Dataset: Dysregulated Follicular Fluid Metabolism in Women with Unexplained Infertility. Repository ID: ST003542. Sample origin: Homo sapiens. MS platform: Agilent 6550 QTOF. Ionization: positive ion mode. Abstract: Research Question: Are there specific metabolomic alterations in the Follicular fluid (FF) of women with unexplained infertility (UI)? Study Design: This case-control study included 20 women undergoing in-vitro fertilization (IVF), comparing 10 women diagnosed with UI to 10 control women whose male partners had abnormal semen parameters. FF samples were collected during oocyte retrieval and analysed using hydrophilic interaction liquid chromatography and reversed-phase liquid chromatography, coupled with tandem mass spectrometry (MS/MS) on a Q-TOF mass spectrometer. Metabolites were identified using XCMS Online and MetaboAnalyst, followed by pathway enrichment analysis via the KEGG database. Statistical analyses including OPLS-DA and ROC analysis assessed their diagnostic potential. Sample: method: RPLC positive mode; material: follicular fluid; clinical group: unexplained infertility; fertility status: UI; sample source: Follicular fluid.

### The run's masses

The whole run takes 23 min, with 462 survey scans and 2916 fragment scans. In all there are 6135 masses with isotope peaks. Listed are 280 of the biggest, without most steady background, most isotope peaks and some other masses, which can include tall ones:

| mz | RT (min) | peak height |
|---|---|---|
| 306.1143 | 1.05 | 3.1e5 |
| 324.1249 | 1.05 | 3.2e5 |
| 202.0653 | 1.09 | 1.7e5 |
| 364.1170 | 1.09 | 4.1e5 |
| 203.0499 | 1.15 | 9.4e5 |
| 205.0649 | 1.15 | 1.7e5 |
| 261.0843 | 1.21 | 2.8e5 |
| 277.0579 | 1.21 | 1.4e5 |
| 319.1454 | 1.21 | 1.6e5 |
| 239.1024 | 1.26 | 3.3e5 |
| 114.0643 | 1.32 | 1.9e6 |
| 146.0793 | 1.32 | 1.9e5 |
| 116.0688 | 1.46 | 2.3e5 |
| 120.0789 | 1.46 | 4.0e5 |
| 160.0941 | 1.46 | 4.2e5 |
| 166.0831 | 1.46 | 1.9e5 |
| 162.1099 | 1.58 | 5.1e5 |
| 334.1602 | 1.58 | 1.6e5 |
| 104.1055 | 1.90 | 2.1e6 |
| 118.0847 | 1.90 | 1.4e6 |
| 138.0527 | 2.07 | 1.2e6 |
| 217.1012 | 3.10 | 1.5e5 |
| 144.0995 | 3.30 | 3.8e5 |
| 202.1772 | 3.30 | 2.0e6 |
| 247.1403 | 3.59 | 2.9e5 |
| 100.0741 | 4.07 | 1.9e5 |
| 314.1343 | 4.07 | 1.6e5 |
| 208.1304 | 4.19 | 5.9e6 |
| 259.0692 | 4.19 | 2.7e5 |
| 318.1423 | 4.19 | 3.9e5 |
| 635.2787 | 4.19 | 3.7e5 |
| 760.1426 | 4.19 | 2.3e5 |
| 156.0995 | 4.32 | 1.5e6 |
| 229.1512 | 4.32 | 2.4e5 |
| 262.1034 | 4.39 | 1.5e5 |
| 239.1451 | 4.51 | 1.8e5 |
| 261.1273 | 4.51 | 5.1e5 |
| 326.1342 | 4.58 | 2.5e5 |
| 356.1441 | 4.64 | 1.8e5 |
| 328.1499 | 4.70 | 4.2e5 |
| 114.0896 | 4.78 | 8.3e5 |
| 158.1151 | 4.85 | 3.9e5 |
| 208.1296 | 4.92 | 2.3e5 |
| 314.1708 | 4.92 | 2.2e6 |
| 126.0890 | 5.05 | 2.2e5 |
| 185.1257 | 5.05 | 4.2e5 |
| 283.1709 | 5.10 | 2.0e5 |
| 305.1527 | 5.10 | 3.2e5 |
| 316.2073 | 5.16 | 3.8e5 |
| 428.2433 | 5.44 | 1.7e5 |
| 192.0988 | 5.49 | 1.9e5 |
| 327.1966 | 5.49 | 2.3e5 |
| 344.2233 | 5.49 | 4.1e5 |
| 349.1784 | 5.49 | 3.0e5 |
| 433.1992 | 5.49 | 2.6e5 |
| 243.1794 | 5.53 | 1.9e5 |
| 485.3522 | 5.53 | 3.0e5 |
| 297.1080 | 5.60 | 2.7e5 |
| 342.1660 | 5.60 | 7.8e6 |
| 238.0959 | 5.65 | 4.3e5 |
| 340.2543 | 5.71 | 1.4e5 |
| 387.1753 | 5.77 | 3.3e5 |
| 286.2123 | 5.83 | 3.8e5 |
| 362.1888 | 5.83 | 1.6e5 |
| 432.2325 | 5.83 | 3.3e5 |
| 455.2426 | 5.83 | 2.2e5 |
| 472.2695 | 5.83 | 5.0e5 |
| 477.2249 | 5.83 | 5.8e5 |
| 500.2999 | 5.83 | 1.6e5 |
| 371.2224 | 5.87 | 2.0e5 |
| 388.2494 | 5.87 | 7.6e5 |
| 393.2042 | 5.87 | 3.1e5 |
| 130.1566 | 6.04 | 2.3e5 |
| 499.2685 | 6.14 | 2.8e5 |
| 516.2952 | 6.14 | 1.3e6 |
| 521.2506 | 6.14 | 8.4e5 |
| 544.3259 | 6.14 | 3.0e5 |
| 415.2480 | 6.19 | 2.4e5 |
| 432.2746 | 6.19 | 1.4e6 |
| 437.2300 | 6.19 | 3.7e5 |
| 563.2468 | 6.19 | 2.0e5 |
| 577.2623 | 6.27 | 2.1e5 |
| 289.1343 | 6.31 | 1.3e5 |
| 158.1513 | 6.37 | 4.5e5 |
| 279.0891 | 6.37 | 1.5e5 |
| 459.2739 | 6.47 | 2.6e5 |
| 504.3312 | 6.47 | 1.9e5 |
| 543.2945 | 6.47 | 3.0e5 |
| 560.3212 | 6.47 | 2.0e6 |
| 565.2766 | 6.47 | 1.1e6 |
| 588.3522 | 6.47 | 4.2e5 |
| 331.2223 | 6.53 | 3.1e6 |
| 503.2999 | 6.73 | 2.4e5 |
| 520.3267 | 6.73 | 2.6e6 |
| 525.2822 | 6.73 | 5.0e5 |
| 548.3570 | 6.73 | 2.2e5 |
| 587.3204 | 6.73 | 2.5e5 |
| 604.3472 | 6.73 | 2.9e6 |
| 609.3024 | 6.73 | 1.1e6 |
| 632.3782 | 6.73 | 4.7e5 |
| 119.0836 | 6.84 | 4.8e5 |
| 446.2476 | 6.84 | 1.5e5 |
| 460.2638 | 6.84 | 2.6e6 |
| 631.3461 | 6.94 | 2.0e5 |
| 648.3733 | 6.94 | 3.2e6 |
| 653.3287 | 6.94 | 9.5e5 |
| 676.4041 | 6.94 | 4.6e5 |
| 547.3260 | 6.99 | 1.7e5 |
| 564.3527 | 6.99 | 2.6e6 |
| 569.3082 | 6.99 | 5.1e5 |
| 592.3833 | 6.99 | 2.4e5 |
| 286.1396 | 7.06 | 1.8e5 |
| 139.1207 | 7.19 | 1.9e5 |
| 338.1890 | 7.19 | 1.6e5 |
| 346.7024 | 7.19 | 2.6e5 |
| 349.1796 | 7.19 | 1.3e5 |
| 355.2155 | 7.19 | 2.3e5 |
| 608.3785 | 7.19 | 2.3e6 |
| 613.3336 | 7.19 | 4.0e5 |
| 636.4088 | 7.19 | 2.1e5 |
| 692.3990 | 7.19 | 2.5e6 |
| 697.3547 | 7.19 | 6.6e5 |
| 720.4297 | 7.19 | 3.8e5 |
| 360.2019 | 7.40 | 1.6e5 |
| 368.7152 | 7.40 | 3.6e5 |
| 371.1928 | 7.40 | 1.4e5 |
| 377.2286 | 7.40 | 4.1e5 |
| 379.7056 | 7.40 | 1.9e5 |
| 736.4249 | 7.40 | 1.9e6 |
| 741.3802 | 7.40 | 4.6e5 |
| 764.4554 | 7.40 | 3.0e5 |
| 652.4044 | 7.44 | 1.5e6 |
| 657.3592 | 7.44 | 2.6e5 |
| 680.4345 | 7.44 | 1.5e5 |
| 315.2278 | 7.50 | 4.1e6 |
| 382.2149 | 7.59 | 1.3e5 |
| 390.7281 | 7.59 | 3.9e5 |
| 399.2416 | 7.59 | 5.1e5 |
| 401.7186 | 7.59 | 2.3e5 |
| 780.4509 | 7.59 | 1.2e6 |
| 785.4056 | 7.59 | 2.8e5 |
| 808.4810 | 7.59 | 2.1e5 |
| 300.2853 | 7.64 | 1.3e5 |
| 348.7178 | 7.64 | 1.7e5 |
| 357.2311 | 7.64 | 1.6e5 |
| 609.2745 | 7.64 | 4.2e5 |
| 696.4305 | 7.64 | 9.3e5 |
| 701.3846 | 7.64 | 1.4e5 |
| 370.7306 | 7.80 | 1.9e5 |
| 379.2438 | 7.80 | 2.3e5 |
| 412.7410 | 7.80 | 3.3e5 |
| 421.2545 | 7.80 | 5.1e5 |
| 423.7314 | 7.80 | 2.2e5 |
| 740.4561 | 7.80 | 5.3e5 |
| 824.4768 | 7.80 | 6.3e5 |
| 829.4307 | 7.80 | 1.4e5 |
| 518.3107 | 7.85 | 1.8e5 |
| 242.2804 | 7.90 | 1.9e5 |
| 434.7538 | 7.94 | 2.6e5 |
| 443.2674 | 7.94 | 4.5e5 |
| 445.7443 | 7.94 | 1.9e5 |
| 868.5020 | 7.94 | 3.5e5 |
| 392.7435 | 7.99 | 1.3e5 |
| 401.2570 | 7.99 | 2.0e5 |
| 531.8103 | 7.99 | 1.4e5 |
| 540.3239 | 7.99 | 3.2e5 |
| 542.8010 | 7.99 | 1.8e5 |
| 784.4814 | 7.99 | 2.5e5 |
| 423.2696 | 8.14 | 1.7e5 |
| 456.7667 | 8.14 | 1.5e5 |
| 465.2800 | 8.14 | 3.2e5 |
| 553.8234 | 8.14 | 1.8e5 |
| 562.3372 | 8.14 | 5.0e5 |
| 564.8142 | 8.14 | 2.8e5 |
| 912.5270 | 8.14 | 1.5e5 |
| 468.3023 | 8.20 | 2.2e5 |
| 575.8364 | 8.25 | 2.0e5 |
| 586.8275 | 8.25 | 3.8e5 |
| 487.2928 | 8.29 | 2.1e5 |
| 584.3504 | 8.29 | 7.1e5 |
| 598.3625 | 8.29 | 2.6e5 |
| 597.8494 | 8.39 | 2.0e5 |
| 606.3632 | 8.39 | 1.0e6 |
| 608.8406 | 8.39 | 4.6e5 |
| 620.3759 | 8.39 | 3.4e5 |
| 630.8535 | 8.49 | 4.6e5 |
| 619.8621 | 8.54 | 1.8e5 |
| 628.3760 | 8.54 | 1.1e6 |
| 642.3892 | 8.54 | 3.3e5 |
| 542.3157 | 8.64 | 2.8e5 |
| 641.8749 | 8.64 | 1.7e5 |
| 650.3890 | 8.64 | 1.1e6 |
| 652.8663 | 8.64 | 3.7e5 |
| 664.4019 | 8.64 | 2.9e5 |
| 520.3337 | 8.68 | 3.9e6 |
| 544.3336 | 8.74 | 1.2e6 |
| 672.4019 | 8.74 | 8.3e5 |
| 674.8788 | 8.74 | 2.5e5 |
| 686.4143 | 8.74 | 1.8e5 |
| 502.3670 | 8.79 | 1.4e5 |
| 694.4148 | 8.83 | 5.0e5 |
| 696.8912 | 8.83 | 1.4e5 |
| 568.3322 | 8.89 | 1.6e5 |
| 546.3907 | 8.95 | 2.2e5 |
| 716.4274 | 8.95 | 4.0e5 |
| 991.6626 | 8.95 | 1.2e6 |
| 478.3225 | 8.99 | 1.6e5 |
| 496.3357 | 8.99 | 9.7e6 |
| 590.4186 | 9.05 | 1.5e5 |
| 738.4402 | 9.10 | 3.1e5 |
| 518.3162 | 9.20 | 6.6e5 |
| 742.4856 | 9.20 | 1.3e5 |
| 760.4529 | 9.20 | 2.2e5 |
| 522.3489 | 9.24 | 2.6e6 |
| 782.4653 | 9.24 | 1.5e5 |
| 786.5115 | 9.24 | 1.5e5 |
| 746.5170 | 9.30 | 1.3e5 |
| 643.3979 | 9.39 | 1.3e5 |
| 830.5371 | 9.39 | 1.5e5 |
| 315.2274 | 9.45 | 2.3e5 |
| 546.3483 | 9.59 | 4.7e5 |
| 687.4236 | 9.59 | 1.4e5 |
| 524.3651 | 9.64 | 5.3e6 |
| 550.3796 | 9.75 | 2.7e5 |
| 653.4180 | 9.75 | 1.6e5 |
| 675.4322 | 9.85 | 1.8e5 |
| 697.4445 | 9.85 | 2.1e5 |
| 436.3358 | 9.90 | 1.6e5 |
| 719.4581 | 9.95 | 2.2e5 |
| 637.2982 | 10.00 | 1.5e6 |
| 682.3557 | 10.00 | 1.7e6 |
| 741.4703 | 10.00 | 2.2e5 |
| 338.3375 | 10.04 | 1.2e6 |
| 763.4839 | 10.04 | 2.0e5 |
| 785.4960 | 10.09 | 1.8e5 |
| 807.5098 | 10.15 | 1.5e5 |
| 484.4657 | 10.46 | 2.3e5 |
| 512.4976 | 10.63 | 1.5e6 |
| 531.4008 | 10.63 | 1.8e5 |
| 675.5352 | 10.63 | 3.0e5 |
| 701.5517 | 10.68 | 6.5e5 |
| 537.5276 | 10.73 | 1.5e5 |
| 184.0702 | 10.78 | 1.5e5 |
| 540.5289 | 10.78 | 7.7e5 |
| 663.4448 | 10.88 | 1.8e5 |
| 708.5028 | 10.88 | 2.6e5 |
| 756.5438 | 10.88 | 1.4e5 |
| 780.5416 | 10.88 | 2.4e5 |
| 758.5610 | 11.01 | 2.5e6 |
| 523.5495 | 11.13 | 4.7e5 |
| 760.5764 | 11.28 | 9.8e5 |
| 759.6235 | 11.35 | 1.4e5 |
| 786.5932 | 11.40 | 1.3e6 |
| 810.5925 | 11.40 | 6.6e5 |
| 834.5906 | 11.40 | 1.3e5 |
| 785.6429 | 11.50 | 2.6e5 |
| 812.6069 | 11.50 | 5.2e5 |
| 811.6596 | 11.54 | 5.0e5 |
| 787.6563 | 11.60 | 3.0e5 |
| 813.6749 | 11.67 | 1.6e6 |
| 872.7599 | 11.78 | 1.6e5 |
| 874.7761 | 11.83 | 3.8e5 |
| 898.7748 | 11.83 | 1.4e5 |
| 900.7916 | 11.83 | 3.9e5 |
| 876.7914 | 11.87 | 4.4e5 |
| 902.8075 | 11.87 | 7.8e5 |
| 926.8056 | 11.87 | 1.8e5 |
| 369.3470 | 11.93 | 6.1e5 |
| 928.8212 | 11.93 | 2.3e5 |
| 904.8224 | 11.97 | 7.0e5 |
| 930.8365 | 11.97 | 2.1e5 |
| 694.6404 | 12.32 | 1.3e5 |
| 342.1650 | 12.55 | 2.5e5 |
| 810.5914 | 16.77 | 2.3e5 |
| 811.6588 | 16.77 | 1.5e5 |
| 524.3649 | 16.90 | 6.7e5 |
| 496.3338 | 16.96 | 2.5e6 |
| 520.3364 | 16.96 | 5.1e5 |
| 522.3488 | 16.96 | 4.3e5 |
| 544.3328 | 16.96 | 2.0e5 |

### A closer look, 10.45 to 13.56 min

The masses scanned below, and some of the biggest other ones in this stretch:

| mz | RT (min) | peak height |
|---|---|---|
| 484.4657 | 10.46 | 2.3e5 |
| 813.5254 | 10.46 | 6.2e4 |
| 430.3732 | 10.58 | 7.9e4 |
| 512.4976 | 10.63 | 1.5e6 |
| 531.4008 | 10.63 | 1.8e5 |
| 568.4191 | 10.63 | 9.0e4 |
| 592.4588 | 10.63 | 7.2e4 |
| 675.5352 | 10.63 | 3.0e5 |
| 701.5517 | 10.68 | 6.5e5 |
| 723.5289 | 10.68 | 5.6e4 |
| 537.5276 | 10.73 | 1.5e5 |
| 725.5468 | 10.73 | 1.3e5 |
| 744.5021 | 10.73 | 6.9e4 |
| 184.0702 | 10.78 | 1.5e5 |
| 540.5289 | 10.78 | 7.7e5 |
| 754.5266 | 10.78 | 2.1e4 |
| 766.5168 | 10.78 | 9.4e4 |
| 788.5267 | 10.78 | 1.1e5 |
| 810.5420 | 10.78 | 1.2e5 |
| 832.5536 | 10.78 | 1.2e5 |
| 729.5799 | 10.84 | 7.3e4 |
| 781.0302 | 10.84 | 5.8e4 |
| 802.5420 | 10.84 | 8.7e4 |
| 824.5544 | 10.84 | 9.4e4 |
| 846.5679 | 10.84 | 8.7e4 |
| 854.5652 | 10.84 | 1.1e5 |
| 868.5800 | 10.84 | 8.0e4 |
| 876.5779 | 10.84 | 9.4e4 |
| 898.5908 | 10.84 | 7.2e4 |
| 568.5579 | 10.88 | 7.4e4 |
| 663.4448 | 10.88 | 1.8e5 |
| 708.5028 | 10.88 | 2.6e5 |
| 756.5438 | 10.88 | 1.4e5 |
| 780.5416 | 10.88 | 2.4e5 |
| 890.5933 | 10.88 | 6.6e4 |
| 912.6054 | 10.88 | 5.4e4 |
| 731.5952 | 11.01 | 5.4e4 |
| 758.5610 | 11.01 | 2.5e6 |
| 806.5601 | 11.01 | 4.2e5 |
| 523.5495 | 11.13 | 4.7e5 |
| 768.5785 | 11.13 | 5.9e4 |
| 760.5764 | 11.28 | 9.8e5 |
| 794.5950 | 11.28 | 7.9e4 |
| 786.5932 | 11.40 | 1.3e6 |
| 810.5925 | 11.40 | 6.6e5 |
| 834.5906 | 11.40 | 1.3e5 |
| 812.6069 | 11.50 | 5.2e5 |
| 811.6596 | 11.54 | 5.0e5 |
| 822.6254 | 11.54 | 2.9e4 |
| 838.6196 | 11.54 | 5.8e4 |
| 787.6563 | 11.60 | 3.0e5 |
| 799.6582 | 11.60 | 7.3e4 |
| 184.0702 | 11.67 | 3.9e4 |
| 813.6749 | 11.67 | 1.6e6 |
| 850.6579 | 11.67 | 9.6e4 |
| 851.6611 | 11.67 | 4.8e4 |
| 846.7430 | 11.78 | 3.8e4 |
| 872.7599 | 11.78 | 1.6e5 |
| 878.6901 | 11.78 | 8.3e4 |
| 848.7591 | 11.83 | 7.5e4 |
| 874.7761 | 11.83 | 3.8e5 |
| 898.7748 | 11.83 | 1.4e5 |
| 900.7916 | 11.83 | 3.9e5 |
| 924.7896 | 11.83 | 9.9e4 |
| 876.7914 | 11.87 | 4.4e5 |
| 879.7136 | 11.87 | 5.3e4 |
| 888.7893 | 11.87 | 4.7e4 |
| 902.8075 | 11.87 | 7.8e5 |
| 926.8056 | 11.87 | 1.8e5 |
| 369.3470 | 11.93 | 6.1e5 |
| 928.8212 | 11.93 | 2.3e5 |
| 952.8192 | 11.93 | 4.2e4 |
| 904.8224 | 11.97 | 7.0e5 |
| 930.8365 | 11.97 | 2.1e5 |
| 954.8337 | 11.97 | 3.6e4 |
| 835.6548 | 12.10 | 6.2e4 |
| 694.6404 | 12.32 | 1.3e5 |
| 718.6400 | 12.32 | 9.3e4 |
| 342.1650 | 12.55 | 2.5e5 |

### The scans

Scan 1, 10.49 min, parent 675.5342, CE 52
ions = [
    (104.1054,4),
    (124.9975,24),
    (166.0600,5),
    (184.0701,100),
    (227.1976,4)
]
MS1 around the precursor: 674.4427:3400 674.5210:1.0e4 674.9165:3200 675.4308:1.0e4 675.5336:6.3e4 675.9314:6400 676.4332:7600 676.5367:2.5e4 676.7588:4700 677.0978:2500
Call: The ion is C37H76N2O6P+. A better scan would help confirm this.

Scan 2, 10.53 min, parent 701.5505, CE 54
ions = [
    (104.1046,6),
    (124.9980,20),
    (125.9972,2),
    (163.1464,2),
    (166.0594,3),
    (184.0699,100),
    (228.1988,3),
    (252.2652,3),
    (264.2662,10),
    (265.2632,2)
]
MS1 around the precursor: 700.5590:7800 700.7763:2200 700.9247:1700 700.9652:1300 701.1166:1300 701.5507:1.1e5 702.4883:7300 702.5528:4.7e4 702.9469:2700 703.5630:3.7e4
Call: The ion is C39H78N2O6P+. A better scan would help confirm this.

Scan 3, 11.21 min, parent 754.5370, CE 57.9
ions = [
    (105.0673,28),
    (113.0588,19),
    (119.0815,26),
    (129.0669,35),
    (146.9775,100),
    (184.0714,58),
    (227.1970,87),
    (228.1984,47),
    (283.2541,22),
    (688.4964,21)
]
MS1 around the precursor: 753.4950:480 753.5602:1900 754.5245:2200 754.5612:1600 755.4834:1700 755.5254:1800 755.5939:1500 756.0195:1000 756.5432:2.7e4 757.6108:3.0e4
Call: No confident match or formula.

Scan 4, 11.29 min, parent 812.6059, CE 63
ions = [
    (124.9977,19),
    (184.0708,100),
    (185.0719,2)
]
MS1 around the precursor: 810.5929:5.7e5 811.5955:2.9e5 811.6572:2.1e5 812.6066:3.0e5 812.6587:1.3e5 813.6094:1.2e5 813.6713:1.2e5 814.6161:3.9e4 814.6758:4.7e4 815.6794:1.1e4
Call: Fragments are those of a phosphatidylcholine. Mass fits PC 38:3, C46H86NO8P, as [M+H]+.
Peak assignments: 184.0708 = C5H15NO4P+

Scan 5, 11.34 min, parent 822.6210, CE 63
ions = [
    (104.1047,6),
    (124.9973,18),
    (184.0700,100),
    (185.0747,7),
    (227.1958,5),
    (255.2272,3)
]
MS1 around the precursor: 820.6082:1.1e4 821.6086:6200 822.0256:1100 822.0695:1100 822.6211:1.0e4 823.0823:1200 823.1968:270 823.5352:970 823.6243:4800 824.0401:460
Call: Tentative composition C48H87NO7P+. What was isolated is the M+2 isotope of that ion.

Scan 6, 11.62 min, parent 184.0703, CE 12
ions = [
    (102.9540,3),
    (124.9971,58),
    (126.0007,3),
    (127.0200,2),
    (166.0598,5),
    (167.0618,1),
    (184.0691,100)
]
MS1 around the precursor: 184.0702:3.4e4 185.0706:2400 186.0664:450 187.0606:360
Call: Mass differences fit C3H9N to 124.9971. Ranked ion formulas (unconfirmed): C7H10N3O3+ 0.89. The first would be C7H9N3O3 as [M+H]+. If C7H10N3O3+: assigned product ions: 166.0598 C7H8N3O2+, 124.9971 C4HN2O3+.

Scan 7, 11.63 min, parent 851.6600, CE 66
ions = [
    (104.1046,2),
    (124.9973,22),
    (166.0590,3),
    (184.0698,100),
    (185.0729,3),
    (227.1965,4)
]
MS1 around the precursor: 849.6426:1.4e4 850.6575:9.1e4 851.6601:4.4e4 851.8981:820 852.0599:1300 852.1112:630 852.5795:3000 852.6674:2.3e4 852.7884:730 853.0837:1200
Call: Tentative composition C50H93NO7P+. What was isolated is the M+1 isotope of that ion.

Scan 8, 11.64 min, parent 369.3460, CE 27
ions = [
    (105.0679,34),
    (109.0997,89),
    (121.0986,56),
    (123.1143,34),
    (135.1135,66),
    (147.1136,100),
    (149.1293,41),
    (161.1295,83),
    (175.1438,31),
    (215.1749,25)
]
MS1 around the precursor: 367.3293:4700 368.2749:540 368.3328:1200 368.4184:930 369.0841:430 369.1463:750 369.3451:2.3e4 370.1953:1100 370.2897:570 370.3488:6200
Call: Low-mass fragments fit 109.0997 C8H13+.

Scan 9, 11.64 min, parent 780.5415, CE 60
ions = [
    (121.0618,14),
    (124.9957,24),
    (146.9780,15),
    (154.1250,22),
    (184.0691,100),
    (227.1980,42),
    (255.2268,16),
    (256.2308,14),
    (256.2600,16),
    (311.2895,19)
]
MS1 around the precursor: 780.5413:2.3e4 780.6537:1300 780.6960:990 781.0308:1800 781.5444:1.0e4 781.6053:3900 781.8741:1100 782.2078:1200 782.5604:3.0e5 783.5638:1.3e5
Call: Tentative composition C42H80NNaO8P+. Another ion of the same compound would help confirm this. (p = 0.69).
Peak assignments: 256.2600 = C16H34NO+; 227.1980 = C14H27O2+; 121.0618 = C6H10NaO+

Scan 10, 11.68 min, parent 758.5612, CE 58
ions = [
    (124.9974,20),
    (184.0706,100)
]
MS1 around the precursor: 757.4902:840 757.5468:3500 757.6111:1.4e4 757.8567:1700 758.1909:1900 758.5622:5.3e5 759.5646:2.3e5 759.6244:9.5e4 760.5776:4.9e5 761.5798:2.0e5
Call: Tentative composition C42H81NO8P+. (p = 0.89) Class: Glycerophospholipids.

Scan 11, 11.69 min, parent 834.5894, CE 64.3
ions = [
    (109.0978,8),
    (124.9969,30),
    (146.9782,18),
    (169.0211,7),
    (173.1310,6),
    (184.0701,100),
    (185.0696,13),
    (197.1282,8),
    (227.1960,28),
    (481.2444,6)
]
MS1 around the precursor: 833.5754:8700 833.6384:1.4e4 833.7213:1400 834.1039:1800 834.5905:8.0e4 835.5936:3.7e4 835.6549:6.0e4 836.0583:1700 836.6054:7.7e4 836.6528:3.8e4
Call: This mass peaks at the same time as that of scan 4, and together they fit one molecule, C46H86NO8P, as [M+H]+ there and [M+Na]+ here. From this scan alone: The ion is C48H85NO8P+. A better scan would help confirm this.

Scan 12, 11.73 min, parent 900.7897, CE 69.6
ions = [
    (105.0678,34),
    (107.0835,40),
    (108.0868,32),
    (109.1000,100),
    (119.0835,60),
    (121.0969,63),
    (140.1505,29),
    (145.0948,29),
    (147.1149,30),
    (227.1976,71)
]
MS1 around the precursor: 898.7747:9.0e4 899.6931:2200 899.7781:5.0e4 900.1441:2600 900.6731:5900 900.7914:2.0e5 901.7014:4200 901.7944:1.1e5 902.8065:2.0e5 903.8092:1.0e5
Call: The ion is C57H106NO6+. A better scan would help confirm this. Some main peaks are unassigned, so the spectrum may be mixed.

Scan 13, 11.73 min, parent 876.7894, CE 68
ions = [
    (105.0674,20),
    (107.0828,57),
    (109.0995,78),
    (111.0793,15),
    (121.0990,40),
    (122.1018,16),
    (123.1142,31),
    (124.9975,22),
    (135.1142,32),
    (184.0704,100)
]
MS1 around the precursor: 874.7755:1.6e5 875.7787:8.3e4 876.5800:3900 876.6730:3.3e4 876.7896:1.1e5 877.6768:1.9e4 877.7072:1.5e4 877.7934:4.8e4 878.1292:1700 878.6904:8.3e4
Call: Low-mass fragments fit 109.0995 C8H13+.

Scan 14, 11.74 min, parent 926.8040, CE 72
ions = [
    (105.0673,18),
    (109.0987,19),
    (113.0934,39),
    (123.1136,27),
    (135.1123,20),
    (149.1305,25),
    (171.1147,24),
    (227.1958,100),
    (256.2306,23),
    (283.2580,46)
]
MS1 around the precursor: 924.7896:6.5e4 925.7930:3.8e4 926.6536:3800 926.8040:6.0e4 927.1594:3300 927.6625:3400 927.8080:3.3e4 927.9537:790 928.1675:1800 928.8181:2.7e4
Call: Tentative composition C59H108NO6+. A better scan would help confirm this. Some main peaks are unassigned, so the spectrum may be mixed.

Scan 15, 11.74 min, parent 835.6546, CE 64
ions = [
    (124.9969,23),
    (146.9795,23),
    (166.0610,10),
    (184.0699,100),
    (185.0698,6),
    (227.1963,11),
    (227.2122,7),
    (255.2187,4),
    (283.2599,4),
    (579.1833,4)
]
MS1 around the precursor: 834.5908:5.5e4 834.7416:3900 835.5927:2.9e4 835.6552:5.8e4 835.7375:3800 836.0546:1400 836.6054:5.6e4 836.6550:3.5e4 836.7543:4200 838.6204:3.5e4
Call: Tentative composition C47H93N2NaO6P+. Another ion of the same compound would help confirm this.

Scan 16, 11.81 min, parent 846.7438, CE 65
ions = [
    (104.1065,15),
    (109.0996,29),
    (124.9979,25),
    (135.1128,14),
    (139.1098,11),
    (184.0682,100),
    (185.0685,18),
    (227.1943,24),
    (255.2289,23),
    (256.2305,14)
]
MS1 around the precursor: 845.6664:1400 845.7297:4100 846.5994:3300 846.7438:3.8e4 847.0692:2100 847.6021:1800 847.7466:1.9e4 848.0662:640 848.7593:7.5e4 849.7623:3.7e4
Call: Tentative composition C53H100NO6+. A better scan would help confirm this. Some main peaks are unassigned, so the spectrum may be mixed.

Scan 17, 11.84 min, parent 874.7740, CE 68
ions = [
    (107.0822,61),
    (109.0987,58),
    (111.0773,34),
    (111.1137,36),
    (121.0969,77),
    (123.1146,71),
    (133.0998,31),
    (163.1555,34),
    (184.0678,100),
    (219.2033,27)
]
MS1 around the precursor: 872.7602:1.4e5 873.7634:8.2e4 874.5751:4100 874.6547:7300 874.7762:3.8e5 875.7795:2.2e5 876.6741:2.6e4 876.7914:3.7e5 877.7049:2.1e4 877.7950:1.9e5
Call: The ion is C55H104NO6+. A better scan would help confirm this. Some main peaks are unassigned, so the spectrum may be mixed.

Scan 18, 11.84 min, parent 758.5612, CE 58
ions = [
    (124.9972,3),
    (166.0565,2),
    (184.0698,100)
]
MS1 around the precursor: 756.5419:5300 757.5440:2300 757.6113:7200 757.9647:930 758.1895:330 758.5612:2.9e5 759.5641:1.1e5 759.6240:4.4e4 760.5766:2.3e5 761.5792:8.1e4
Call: The ion is C42H81NO8P+. A better scan would help confirm this.

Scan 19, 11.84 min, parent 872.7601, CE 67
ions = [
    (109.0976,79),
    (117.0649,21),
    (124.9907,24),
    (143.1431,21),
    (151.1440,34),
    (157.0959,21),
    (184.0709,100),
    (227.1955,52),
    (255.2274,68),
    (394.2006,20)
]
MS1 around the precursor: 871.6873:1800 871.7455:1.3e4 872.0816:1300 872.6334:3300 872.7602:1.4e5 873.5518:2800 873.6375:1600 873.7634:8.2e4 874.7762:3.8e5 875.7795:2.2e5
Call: Low-mass fragments fit 117.0649 C4H9N2O2+.

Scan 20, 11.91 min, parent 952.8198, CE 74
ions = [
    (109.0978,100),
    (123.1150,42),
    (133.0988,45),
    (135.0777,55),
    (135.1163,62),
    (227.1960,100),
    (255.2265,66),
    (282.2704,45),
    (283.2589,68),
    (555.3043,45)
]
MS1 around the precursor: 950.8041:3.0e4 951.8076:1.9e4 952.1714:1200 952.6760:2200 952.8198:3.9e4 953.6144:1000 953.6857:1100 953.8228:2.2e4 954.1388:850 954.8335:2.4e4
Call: Low-mass fragments fit 135.1163 C10H15+, 123.1150 C9H15+.

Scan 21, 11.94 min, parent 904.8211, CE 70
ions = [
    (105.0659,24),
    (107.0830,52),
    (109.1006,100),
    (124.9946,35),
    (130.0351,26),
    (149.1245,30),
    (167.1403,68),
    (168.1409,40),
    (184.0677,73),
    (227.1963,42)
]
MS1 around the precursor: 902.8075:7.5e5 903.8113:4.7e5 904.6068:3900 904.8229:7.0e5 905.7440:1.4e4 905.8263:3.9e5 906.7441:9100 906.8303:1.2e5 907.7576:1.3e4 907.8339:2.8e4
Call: Tentative composition C57H108NO6+. What was isolated is the M+2 isotope of that ion.

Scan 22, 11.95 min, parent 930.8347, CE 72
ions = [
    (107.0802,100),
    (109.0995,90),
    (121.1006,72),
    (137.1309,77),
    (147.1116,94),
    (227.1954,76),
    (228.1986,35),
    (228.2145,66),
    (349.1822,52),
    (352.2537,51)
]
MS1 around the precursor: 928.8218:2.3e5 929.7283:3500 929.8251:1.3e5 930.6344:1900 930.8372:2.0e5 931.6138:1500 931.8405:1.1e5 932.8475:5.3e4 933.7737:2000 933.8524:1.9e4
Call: Low-mass fragments fit 147.1116 C6H15N2O2+, 137.1309 C10H17+, 121.1006 C9H13+, 109.0995 C8H13+, 107.0802 C3H11N2O2+.

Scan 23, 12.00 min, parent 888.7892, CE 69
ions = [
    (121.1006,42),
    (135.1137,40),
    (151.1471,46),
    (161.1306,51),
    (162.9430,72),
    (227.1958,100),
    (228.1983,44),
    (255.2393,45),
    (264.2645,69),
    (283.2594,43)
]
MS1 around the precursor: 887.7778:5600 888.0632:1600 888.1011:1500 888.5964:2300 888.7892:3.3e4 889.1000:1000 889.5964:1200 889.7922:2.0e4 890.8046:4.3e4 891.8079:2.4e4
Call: Low-mass fragments fit 161.1306 C12H17+, 151.1471 C11H19+, 121.1006 C9H13+.

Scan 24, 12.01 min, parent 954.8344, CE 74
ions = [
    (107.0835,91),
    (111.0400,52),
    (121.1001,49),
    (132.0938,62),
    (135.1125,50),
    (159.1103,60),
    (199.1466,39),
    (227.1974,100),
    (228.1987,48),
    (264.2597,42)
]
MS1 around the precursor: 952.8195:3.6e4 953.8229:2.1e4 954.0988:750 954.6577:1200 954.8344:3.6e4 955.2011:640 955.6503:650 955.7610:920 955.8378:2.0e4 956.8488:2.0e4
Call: Low-mass fragments fit 121.1001 C9H13+.

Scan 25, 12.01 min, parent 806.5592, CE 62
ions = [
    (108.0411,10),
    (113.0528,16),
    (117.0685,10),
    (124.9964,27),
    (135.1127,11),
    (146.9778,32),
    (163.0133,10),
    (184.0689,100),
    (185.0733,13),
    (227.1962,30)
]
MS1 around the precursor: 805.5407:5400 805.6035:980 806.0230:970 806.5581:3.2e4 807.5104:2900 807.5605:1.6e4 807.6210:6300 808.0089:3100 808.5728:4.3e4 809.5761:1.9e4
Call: The ion is C46H81NO8P+. A better scan would help confirm this.

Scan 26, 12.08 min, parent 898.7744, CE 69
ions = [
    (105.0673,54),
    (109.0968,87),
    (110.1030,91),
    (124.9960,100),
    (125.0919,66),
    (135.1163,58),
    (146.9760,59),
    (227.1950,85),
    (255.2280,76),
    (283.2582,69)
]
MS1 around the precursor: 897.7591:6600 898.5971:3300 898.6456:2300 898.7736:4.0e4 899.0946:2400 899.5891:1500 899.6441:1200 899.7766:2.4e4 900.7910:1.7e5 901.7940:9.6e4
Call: Tentative composition C57H104NO6+. A better scan would help confirm this. Some main peaks are unassigned, so the spectrum may be mixed.

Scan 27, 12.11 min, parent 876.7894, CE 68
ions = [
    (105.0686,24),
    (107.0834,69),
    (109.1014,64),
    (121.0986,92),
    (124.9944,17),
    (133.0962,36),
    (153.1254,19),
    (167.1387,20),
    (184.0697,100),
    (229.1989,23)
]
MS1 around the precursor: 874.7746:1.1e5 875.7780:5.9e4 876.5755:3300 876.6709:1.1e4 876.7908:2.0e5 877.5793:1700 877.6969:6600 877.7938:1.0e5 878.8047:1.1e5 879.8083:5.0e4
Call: Low-mass fragments fit 133.0962 C5H13N2O2+, 105.0686 C8H9+.

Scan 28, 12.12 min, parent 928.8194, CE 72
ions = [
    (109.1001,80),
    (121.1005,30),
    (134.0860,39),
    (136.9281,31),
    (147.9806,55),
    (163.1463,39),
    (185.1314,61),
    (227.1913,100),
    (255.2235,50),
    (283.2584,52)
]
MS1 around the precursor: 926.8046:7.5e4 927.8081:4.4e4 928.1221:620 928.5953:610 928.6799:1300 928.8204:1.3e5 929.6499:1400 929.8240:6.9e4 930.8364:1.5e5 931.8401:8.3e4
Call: Low-mass fragments fit 163.1463 C12H19+, 121.1005 C9H13+, 109.1001 C8H13+.

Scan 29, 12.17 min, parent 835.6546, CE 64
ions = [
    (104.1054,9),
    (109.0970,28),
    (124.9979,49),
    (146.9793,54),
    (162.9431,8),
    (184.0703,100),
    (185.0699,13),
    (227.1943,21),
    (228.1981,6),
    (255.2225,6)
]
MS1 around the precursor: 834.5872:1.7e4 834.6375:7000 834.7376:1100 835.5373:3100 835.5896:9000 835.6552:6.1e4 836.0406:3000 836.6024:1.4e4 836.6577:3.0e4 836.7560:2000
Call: The ion is C47H93N2NaO6P+. Another ion of the same compound would help confirm this. (p = 0.96).
Peak assignments: 185.0699 = C11H9N2O+; 104.1054 = C5H14NO+

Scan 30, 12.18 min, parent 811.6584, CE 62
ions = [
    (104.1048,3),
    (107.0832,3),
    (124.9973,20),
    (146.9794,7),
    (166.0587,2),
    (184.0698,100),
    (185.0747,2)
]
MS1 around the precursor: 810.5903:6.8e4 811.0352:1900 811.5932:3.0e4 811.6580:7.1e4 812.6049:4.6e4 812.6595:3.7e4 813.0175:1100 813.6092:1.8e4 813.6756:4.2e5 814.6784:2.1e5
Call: Tentative composition C47H92N2O6P+. A better scan would help confirm this.

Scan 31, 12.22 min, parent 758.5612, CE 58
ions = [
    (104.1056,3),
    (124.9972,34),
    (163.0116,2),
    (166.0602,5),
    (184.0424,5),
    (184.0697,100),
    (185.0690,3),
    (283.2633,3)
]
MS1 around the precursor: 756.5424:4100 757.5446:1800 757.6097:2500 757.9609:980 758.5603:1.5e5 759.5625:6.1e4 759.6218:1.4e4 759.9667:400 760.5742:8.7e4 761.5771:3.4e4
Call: The ion is C42H81NO8P+. A better scan would help confirm this.

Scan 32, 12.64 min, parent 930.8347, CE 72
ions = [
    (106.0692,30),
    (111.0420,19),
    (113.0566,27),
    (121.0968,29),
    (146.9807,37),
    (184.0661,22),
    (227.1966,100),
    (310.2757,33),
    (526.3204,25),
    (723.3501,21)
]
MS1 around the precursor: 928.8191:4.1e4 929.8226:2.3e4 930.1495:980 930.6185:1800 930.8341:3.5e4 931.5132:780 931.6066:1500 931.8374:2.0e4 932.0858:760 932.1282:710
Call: Tentative composition C59H110NO6+. What was isolated is the M+2 isotope of that ion.

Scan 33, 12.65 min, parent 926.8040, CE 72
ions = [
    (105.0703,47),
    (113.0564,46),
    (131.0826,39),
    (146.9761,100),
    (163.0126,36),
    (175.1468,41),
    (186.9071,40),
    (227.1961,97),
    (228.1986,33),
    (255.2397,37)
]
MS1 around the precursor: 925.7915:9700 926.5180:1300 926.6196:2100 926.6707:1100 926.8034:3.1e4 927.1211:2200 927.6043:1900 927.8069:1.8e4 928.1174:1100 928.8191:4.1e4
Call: Tentative composition C59H108NO6+. A better scan would help confirm this. Some main peaks are unassigned, so the spectrum may be mixed.

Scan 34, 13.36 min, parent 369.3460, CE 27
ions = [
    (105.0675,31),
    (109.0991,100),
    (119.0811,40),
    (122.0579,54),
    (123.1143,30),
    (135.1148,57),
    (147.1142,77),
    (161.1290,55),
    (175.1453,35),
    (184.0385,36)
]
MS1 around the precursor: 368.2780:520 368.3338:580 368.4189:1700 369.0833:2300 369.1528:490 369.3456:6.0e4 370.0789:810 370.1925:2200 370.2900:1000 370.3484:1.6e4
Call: Low-mass fragments fit 135.1148 C10H15+.

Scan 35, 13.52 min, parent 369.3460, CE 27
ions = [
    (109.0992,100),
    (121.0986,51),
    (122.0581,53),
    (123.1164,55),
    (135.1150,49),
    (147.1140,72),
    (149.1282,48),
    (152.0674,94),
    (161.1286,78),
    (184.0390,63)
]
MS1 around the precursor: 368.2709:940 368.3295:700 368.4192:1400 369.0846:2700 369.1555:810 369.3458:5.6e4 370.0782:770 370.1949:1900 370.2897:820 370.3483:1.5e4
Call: Low-mass fragments fit 135.1150 C10H15+, 123.1164 C9H15+.

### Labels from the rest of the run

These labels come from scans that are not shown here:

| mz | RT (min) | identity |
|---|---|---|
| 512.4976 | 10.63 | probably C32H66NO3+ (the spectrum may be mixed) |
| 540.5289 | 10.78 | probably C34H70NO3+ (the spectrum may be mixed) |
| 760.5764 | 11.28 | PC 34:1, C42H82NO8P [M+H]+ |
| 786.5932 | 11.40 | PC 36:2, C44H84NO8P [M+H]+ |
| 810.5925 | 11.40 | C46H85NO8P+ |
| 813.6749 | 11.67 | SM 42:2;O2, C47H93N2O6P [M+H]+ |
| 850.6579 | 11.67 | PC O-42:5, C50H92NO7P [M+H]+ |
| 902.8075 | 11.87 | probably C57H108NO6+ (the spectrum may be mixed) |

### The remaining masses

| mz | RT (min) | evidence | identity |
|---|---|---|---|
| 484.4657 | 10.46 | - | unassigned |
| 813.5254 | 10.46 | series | probably a PEG-type polymer or detergent, one of a series 44.026 Da apart in neutral mass |
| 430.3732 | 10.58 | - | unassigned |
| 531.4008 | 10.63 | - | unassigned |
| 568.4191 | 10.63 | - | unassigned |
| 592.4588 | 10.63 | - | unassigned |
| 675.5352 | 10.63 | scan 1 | probably C37H76N2O6P+ |
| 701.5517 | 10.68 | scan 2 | probably C39H78N2O6P+ |
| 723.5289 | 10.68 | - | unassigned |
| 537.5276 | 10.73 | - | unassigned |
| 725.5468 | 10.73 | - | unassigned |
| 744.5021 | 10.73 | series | probably a PEG-type polymer or detergent, one of a series 44.026 Da apart in neutral mass |
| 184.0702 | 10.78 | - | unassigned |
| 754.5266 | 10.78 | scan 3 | unassigned |
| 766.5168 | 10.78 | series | probably a PEG-type polymer or detergent, one of a series 44.026 Da apart in neutral mass |
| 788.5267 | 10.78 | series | probably a PEG-type polymer or detergent, one of a series 44.026 Da apart in neutral mass |
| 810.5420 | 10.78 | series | probably a PEG-type polymer or detergent, one of a series 44.026 Da apart in neutral mass |
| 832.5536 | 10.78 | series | probably a PEG-type polymer or detergent, one of a series 44.026 Da apart in neutral mass |
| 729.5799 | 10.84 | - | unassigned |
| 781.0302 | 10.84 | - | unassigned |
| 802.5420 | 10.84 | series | probably a PEG-type polymer or detergent, one of a series 44.026 Da apart in neutral mass |
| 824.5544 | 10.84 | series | probably a PEG-type polymer or detergent, one of a series 44.026 Da apart in neutral mass |
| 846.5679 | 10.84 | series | probably a PEG-type polymer or detergent, one of a series 44.026 Da apart in neutral mass |
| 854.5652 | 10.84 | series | probably a PEG-type polymer or detergent, one of a series 44.026 Da apart in neutral mass |
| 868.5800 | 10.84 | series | probably a PEG-type polymer or detergent, one of a series 44.026 Da apart in neutral mass |
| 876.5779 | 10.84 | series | probably a PEG-type polymer or detergent, one of a series 44.026 Da apart in neutral mass |
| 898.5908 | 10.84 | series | probably a PEG-type polymer or detergent, one of a series 44.026 Da apart in neutral mass |
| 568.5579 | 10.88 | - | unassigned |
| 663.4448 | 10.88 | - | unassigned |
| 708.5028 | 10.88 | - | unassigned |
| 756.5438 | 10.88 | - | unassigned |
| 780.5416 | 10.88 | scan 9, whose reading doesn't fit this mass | unassigned |
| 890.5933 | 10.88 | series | probably a PEG-type polymer or detergent, one of a series 44.026 Da apart in neutral mass |
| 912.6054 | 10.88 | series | probably a PEG-type polymer or detergent, one of a series 44.026 Da apart in neutral mass |
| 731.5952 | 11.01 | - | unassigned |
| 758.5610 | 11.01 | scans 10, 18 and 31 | tentatively C42H81NO8P+ |
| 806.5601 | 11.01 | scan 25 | probably C46H81NO8P+ |
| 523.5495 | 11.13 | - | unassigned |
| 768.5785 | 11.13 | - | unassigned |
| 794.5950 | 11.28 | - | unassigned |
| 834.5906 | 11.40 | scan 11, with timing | probably C48H85NO8P+, though it may just be [M+Na]+ of the molecule that gives 812.6069 (PC 38:3) |
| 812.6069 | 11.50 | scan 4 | PC 38:3, C46H86NO8P [M+H]+ |
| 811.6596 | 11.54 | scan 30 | tentatively C47H92N2O6P+ |
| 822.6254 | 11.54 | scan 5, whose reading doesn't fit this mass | unassigned |
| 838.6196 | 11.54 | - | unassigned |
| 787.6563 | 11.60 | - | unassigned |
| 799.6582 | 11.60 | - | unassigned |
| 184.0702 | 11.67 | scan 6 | unassigned |
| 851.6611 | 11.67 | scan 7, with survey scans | probably an isotope peak of 850.6579 |
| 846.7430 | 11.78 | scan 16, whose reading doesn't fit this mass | unassigned |
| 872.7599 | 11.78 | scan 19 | unassigned |
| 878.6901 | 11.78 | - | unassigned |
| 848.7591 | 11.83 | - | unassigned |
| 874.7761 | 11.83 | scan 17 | probably C55H104NO6+ (the spectrum may be mixed) |
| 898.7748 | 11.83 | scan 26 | tentatively C57H104NO6+ (the spectrum may be mixed) |
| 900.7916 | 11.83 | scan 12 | probably C57H106NO6+ (the spectrum may be mixed) |
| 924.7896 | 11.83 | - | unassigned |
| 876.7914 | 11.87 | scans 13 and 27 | unassigned |
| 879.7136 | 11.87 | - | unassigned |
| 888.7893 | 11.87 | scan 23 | unassigned |
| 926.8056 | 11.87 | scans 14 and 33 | tentatively C59H108NO6+ (the spectrum may be mixed) |
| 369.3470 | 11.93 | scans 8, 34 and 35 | unassigned |
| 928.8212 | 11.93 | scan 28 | unassigned |
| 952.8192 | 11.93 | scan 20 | unassigned |
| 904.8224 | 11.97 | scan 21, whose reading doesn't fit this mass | unassigned |
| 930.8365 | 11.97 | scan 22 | unassigned |
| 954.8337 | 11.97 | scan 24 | unassigned |
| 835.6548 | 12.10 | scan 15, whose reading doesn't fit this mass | unassigned |
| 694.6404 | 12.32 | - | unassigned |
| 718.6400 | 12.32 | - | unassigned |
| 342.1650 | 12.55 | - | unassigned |